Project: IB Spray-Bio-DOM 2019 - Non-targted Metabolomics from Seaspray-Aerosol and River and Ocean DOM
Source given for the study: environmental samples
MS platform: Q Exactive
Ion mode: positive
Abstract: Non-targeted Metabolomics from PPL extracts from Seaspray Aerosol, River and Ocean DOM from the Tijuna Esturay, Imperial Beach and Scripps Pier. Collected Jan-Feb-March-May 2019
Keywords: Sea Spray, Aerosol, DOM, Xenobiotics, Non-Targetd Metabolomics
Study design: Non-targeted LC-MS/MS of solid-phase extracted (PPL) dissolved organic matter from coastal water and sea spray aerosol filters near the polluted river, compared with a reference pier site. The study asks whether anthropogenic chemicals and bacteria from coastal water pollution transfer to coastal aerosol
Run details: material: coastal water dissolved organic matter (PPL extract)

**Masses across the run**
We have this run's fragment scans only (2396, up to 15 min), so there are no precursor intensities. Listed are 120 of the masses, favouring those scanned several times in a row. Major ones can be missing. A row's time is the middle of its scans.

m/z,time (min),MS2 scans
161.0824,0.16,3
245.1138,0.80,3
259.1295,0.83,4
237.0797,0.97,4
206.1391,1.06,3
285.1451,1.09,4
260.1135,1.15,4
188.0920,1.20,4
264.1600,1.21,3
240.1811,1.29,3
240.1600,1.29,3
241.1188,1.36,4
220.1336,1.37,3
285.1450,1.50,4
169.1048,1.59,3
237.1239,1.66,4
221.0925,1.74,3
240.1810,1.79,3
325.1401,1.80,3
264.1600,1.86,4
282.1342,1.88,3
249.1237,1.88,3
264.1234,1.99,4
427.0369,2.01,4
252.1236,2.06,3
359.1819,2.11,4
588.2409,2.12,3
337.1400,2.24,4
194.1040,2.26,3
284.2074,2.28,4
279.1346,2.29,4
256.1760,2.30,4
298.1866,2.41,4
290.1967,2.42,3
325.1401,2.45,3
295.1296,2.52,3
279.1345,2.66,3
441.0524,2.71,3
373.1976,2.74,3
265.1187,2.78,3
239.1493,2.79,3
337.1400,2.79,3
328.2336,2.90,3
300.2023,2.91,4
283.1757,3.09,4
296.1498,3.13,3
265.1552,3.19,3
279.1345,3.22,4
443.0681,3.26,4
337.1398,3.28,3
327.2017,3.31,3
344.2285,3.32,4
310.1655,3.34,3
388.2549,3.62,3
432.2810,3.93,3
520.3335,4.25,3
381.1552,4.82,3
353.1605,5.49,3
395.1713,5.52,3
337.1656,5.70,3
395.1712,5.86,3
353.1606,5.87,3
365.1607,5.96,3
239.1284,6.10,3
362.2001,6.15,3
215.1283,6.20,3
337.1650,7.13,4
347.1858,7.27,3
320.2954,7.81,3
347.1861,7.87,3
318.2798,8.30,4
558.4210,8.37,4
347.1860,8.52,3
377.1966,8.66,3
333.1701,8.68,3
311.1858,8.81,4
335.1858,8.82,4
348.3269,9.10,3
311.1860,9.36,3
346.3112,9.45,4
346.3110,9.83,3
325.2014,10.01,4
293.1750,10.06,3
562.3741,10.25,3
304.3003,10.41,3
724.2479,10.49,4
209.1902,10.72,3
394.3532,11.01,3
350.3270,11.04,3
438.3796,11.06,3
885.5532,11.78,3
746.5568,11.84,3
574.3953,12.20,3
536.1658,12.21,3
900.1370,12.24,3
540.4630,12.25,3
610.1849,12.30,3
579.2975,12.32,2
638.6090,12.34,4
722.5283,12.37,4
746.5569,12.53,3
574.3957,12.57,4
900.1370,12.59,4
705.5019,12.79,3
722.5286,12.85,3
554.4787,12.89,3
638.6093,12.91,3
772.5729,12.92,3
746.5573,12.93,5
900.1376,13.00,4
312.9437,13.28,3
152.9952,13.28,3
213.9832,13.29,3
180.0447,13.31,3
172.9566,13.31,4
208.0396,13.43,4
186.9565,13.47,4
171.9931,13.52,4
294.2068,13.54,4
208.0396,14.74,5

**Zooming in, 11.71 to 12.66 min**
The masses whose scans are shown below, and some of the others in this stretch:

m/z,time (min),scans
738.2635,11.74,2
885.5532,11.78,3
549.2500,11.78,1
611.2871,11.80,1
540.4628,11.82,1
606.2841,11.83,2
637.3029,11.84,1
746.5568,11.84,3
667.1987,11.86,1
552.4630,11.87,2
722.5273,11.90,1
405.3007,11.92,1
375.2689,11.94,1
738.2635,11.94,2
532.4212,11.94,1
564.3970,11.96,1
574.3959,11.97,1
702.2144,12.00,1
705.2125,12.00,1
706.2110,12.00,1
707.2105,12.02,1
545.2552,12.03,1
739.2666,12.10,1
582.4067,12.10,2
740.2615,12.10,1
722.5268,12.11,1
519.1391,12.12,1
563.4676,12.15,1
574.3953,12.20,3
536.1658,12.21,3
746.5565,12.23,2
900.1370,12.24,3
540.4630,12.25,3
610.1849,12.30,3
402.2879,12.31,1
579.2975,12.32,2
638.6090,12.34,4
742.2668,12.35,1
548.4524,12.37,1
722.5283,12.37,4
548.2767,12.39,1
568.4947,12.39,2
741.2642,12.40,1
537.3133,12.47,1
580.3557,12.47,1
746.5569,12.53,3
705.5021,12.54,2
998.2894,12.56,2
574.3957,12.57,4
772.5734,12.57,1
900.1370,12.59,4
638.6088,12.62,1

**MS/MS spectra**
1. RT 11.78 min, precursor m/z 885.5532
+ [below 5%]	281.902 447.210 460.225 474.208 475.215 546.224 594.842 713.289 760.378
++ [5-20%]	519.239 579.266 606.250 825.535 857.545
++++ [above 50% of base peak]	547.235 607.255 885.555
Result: C55H73N4O6+; most likely C55H72N4O6 as [M+H]+. No structure assigned.
Peaks: m/z 885.555 precursor | m/z 607.255 C35H35N4O6+ | m/z 547.235 C33H31N4O4+ | m/z 519.239 C32H31N4O3+ | m/z 474.208 C32H28NO3+
Chance of each structure for C55H72N4O6 [M+H]+: Pheophytin-b, C=Cc1c(C)c2cc3nc(c4c5[nH]c(cc6nc(cc1[nH]2)C(C=O)=C6CC)c(C)c5C(=O)C4C(=O)OC)C(CCC(=O)OCC=C(C)CCCC(C)CCCC(C)CCCC(C)C)C3C 0.56 | other 0.44

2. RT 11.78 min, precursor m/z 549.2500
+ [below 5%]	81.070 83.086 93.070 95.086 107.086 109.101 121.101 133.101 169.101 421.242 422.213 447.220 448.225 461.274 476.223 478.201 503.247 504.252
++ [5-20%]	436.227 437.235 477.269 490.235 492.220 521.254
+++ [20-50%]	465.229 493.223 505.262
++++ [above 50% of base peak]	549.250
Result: Precursor loses CO to 521.254. Low-mass fragments fit 109.101 C8H13+, 95.086 C7H11+, 81.070 C6H9+.

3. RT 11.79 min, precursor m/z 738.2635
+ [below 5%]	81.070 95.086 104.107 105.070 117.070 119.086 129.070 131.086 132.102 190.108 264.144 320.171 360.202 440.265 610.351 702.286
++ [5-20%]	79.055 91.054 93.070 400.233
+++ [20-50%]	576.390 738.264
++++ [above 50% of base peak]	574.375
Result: Low-mass fragments fit 93.070 C7H9+, 91.054 C7H7+, 79.055 C6H7+.

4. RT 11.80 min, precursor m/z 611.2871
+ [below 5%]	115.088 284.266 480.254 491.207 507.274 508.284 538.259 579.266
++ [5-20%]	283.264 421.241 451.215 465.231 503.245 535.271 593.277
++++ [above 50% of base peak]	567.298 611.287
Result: C35H39N4O6+; most likely C35H38N4O6 as [M+H]+. No structure assigned.
Peaks: m/z 611.287 precursor | m/z 593.277 C35H37N4O5+ | m/z 567.298 C34H39N4O4+ | m/z 535.271 C33H35N4O3+
Chance of each structure for C35H38N4O6 [M+H]+: CCC1c2cc3[nH]c4c(c3C)C(=O)C(C(=O)O)c4c3nc(cc4[nH]c(cc(n2)C1C)c(C(C)=O)c4C)C(C)C3CCC(=O)OC 0.19 | CCC1c2cc3[nH]c4c(c3C)C(=O)C(C(=O)OC)c4c3nc(cc4[nH]c(cc(n2)C1C)c(C(C)=O)c4C)C(C)C3CCC(=O)O 0.04 | other 0.77

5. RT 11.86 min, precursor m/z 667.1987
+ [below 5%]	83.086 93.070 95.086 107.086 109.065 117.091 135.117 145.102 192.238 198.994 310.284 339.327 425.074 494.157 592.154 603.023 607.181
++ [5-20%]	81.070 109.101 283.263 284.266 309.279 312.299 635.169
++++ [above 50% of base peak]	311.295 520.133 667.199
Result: Low-mass fragments fit 109.101 C8H13+, 81.070 C6H9+.

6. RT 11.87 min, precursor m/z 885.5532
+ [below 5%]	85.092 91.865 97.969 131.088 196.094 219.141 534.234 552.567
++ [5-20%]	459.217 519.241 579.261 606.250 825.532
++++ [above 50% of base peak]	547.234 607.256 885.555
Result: C55H73N4O6+; most likely C55H72N4O6 as [M+H]+. No structure assigned.
Peaks: m/z 885.555 precursor | m/z 825.532 C53H69N4O4+ | m/z 607.256 C35H35N4O6+ | m/z 606.250 C35H34N4O6+• | m/z 579.261 C34H35N4O5+ | m/z 547.234 C33H31N4O4+ | m/z 519.241 C32H31N4O3+ | m/z 459.217 C29H31O5+ | m/z 196.094 C5H14N3O5+
Chance of each structure for C55H72N4O6 [M+H]+: Pheophytin-b, C=Cc1c(C)c2cc3nc(c4c5[nH]c(cc6nc(cc1[nH]2)C(C=O)=C6CC)c(C)c5C(=O)C4C(=O)OC)C(CCC(=O)OCC=C(C)CCCC(C)CCCC(C)CCCC(C)C)C3C 0.55 | other 0.45

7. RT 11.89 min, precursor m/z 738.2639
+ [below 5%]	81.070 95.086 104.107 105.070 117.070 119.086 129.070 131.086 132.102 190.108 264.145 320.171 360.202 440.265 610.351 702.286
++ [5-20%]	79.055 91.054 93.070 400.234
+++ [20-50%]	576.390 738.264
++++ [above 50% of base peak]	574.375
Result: Low-mass fragments fit 93.070 C7H9+, 91.054 C7H7+, 79.055 C6H7+.

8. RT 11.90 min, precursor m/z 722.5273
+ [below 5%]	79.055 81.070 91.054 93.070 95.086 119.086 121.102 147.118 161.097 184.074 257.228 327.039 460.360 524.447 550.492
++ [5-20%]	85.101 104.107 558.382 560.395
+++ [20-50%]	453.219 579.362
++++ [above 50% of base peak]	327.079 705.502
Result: Tentative composition C45H73NO4P+.
Peaks: m/z 705.502 C45H70O4P+ | m/z 579.362 C36H52O4P+ | m/z 453.219 C27H34O4P+ | m/z 327.079 C18H16O4P+ | m/z 95.086 C7H11+ | m/z 93.070 C7H9+ | m/z 85.101 C6H13+ | m/z 81.070 C6H9+
Chance of each structure for C45H69O4P [M+NH4]+: tris(4-nonylphenyl) phosphate, CCCCCCCCCc1ccc(OP(=O)(Oc2ccc(CCCCCCCCC)cc2)Oc2ccc(CCCCCCCCC)cc2)cc1 0.20 | tris(2-nonylphenyl) phosphate, CCCCCCCCCc1ccccc1OP(=O)(Oc1ccccc1CCCCCCCCC)Oc1ccccc1CCCCCCCCC 0.05 | (3-nonylphenyl) bis(4-nonylphenyl) phosphate, CCCCCCCCCc1ccc(OP(=O)(Oc2ccc(CCCCCCCCC)cc2)Oc2cccc(CCCCCCCCC)c2)cc1 0.03 | CC(C)CCCCCCc1ccc(OP(=O)(Oc2ccc(CCCCCCC(C)C)cc2)Oc2ccc(CCCCCCC(C)C)cc2)cc1 (in silico) 0.03 | other 0.69

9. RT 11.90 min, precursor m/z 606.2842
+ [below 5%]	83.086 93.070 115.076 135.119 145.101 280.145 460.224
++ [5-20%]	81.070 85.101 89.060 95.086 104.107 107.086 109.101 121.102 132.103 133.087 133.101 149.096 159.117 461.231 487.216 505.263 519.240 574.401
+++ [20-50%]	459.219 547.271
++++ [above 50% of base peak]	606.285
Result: Low-mass fragments fit 159.117 C12H15+, 149.096 C10H13O+, 145.101 C11H13+, 133.101 C10H13+, 132.103 C6H14NO2+, 121.102 C9H13+, 115.076 C6H11O2+, 109.101 C8H13+, 107.086 C8H11+, 104.107 C5H14NO+, 95.086 C7H11+, 93.070 C7H9+, 89.060 C4H9O2+, 85.101 C6H13+, 83.086 C6H11+, 81.070 C6H9+. Often a marker: 104.107 (choline); isomers are possible.

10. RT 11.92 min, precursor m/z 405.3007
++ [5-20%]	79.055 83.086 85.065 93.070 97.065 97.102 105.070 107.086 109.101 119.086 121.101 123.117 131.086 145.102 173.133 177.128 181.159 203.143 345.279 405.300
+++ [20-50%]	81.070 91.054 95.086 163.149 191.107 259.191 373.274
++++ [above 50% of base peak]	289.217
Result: The ion is C25H41O4+.
Peaks: m/z 405.300 precursor | m/z 373.274 C24H37O3+ | m/z 345.279 C23H37O2+ | m/z 289.217 C19H29O2+ | m/z 259.191 C14H27O4+ | m/z 203.143 C14H19O+ | m/z 191.107 C12H15O2+ | m/z 181.159 C12H21O+ | m/z 177.128 C12H17O+ | m/z 173.133 C13H17+ | m/z 163.149 C12H19+ | m/z 145.102 C11H13+ | m/z 131.086 C10H11+ | m/z 123.117 C9H15+ | m/z 121.101 C9H13+ | m/z 119.086 C9H11+ | m/z 109.101 C8H13+ | m/z 107.086 C8H11+ | m/z 105.070 C8H9+ | m/z 97.102 C7H13+ | m/z 97.065 C6H9O+ | m/z 95.086 C7H11+ | m/z 93.070 C7H9+ | m/z 91.054 C7H7+ | m/z 85.065 C5H9O+ | m/z 83.086 C6H11+ | m/z 81.070 C6H9+ | m/z 79.055 C6H7+

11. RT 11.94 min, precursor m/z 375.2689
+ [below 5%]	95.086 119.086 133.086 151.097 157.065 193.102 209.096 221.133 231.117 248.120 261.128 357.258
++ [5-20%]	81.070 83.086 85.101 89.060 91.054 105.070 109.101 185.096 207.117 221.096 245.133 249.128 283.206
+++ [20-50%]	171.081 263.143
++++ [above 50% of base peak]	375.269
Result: Precursor ion composition C27H35O+; no structure assigned.
Peaks: m/z 375.269 precursor | m/z 357.258 C27H33+ | m/z 283.206 C20H27O+ | m/z 263.143 C19H19O+ | m/z 261.128 C19H17O+ | m/z 249.128 C18H17O+ | m/z 245.133 C19H17+ | m/z 231.117 C18H15+ | m/z 221.133 C17H17+ | m/z 221.096 C16H13O+ | m/z 209.096 C15H13O+ | m/z 207.117 C16H15+ | m/z 193.102 C15H13+ | m/z 185.096 C13H13O+ | m/z 171.081 C12H11O+ | m/z 157.065 C11H9O+ | m/z 119.086 C9H11+ | m/z 109.101 C8H13+ | m/z 105.070 C8H9+ | m/z 95.086 C7H11+ | m/z 91.054 C7H7+ | m/z 85.101 C6H13+ | m/z 83.086 C6H11+ | m/z 81.070 C6H9+

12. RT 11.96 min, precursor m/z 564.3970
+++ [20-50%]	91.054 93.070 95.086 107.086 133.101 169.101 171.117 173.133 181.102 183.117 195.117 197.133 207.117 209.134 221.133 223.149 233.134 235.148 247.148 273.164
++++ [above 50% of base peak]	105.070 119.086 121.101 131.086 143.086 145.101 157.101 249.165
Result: Low-mass fragments fit 173.133 C13H17+, 171.117 C13H15+, 169.101 C13H13+, 157.101 C12H13+, 145.101 C11H13+, 143.086 C11H11+, 133.101 C10H13+, 131.086 C10H11+, 121.101 C9H13+, 119.086 C9H11+, 107.086 C8H11+, 105.070 C8H9+, 95.086 C7H11+, 93.070 C7H9+, 91.054 C7H7+. Often a marker: 91.054 (benzyl or tropylium); isomers are possible.

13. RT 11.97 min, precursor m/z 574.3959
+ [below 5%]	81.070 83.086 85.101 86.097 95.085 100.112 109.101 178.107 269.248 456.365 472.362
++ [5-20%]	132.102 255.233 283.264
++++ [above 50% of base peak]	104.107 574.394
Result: Tentative formulas, best first: C30H56NO9+ 0.79. Assuming C30H56NO9+: assigned product ions: 283.264 C18H35O2+, 255.233 C16H31O2+, 132.102 C6H14NO2+, 104.107 C5H14NO+, 81.070 C6H9+.

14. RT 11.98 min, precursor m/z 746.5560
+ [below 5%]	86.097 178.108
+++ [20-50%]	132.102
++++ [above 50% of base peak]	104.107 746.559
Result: C44H76NO8+; most likely C44H75NO8 as [M+H]+. No structure assigned.
Peaks: m/z 746.559 precursor | m/z 132.102 C6H14NO2+ | m/z 104.107 C5H14NO+ | m/z 86.097 C5H12N+

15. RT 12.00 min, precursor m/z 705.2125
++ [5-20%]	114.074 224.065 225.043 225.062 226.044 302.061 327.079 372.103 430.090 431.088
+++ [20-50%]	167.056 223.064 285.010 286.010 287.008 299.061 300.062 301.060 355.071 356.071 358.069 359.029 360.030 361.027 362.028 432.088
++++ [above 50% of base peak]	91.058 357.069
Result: Unassigned.

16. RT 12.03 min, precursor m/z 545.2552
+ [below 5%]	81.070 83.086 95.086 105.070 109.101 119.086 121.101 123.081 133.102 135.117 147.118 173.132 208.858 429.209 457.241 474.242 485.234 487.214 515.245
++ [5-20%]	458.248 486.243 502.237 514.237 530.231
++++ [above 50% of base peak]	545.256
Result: Tentative composition C34H33N4O3+. This ion alone may not settle the call.
Peaks: m/z 545.256 precursor | m/z 530.231 C33H30N4O3+• | m/z 515.245 C33H31N4O2+ | m/z 514.237 C33H30N4O2+• | m/z 487.214 C31H27N4O2+ | m/z 485.234 C32H29N4O+ | m/z 474.242 C31H30N4O+• | m/z 458.248 C33H32NO+ | m/z 457.241 C33H31NO+• | m/z 429.209 C29H25N4+ | m/z 147.118 C11H15+ | m/z 135.117 C10H15+ | m/z 133.102 C10H13+ | m/z 123.081 C8H11O+ | m/z 121.101 C9H13+ | m/z 119.086 C9H11+ | m/z 109.101 C8H13+ | m/z 105.070 C8H9+ | m/z 95.086 C7H11+ | m/z 83.086 C6H11+ | m/z 81.070 C6H9+

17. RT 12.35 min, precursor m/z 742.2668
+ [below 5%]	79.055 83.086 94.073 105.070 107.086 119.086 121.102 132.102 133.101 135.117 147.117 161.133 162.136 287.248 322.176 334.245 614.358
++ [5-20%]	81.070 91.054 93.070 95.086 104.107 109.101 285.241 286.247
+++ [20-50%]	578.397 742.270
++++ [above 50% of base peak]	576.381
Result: Low-mass fragments fit 109.101 C8H13+, 104.107 C5H14NO+, 95.086 C7H11+, 93.070 C7H9+, 91.054 C7H7+, 81.070 C6H9+.

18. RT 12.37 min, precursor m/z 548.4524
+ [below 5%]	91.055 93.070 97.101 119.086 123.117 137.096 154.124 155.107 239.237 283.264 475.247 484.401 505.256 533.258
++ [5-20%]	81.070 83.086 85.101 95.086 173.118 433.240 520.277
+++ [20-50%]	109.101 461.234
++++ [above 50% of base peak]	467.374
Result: C30H62NO7+; most likely C30H58O7 as [M+NH4]+. No structure assigned.
Peaks: m/z 484.401 C28H54NO5+ | m/z 467.374 C28H51O5+ | m/z 239.237 C16H31O+ | m/z 173.118 C9H17O3+ | m/z 109.101 C8H13+ | m/z 95.086 C7H11+ | m/z 85.101 C6H13+ | m/z 83.086 C6H11+ | m/z 81.070 C6H9+

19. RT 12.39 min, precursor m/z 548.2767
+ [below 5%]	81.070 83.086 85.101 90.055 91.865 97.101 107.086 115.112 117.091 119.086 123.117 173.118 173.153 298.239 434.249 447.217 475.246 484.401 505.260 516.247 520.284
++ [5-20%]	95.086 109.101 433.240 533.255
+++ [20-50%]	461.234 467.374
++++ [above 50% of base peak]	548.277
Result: Low-mass fragments fit 173.118 C9H17O3+, 119.086 C9H11+, 109.101 C8H13+, 95.086 C7H11+, 90.055 C3H8NO2+, 83.086 C6H11+, 81.070 C6H9+.

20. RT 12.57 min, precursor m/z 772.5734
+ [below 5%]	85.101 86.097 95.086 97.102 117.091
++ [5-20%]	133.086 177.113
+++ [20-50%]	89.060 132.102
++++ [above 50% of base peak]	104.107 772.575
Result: Tentative composition C46H78NO8+.
Peaks: m/z 772.575 precursor | m/z 132.102 C6H14NO2+ | m/z 104.107 C5H14NO+ | m/z 86.097 C5H12N+ | m/z 85.101 C6H13+

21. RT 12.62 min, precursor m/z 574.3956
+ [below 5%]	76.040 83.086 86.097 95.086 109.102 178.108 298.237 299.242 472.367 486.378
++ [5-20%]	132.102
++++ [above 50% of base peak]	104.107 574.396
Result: Low-mass fragments fit 132.102 C6H14NO2+, 104.107 C5H14NO+, 86.097 C5H12N+. Often a marker: 104.107 (choline); isomers are possible. Tentative formulas, best first: C30H56NO9+ 0.75.

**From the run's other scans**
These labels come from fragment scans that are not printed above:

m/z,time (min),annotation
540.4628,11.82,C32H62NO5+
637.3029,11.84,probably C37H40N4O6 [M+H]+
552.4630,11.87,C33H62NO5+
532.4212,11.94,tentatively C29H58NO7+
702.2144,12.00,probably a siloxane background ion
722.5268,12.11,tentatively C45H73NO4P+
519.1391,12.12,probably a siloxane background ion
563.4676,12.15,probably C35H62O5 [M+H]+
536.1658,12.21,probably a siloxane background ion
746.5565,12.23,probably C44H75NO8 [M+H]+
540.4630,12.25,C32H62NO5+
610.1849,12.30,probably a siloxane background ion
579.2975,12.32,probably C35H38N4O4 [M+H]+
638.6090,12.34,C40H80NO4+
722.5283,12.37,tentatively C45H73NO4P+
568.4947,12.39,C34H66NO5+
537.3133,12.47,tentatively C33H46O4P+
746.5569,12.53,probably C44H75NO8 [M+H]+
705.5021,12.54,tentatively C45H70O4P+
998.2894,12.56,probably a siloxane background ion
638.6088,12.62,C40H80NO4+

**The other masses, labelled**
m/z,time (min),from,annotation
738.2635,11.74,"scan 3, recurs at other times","not assigned (perhaps background, or a peak's tail)"
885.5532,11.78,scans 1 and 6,probably C55H72N4O6 [M+H]+
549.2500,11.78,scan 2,not assigned
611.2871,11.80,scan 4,probably C35H38N4O6 [M+H]+
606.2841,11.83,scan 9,not assigned
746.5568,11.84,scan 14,probably C44H75NO8 [M+H]+
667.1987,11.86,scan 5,not assigned
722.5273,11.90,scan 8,tentatively C45H73NO4P+
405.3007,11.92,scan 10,C25H41O4+
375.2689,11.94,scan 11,C27H35O+
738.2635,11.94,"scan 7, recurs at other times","not assigned (perhaps background, or a peak's tail)"
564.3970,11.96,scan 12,not assigned
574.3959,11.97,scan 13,not assigned
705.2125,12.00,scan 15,not assigned
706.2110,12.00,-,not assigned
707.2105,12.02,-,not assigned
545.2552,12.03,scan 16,tentatively C34H33N4O3+
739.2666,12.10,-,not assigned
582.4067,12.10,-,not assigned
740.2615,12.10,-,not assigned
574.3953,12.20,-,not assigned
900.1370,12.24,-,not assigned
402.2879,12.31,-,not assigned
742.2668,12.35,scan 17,not assigned
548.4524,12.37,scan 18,probably C30H58O7 [M+NH4]+
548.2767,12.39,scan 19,not assigned
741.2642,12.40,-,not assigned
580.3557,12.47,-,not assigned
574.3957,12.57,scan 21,not assigned
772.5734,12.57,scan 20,tentatively C46H78NO8+
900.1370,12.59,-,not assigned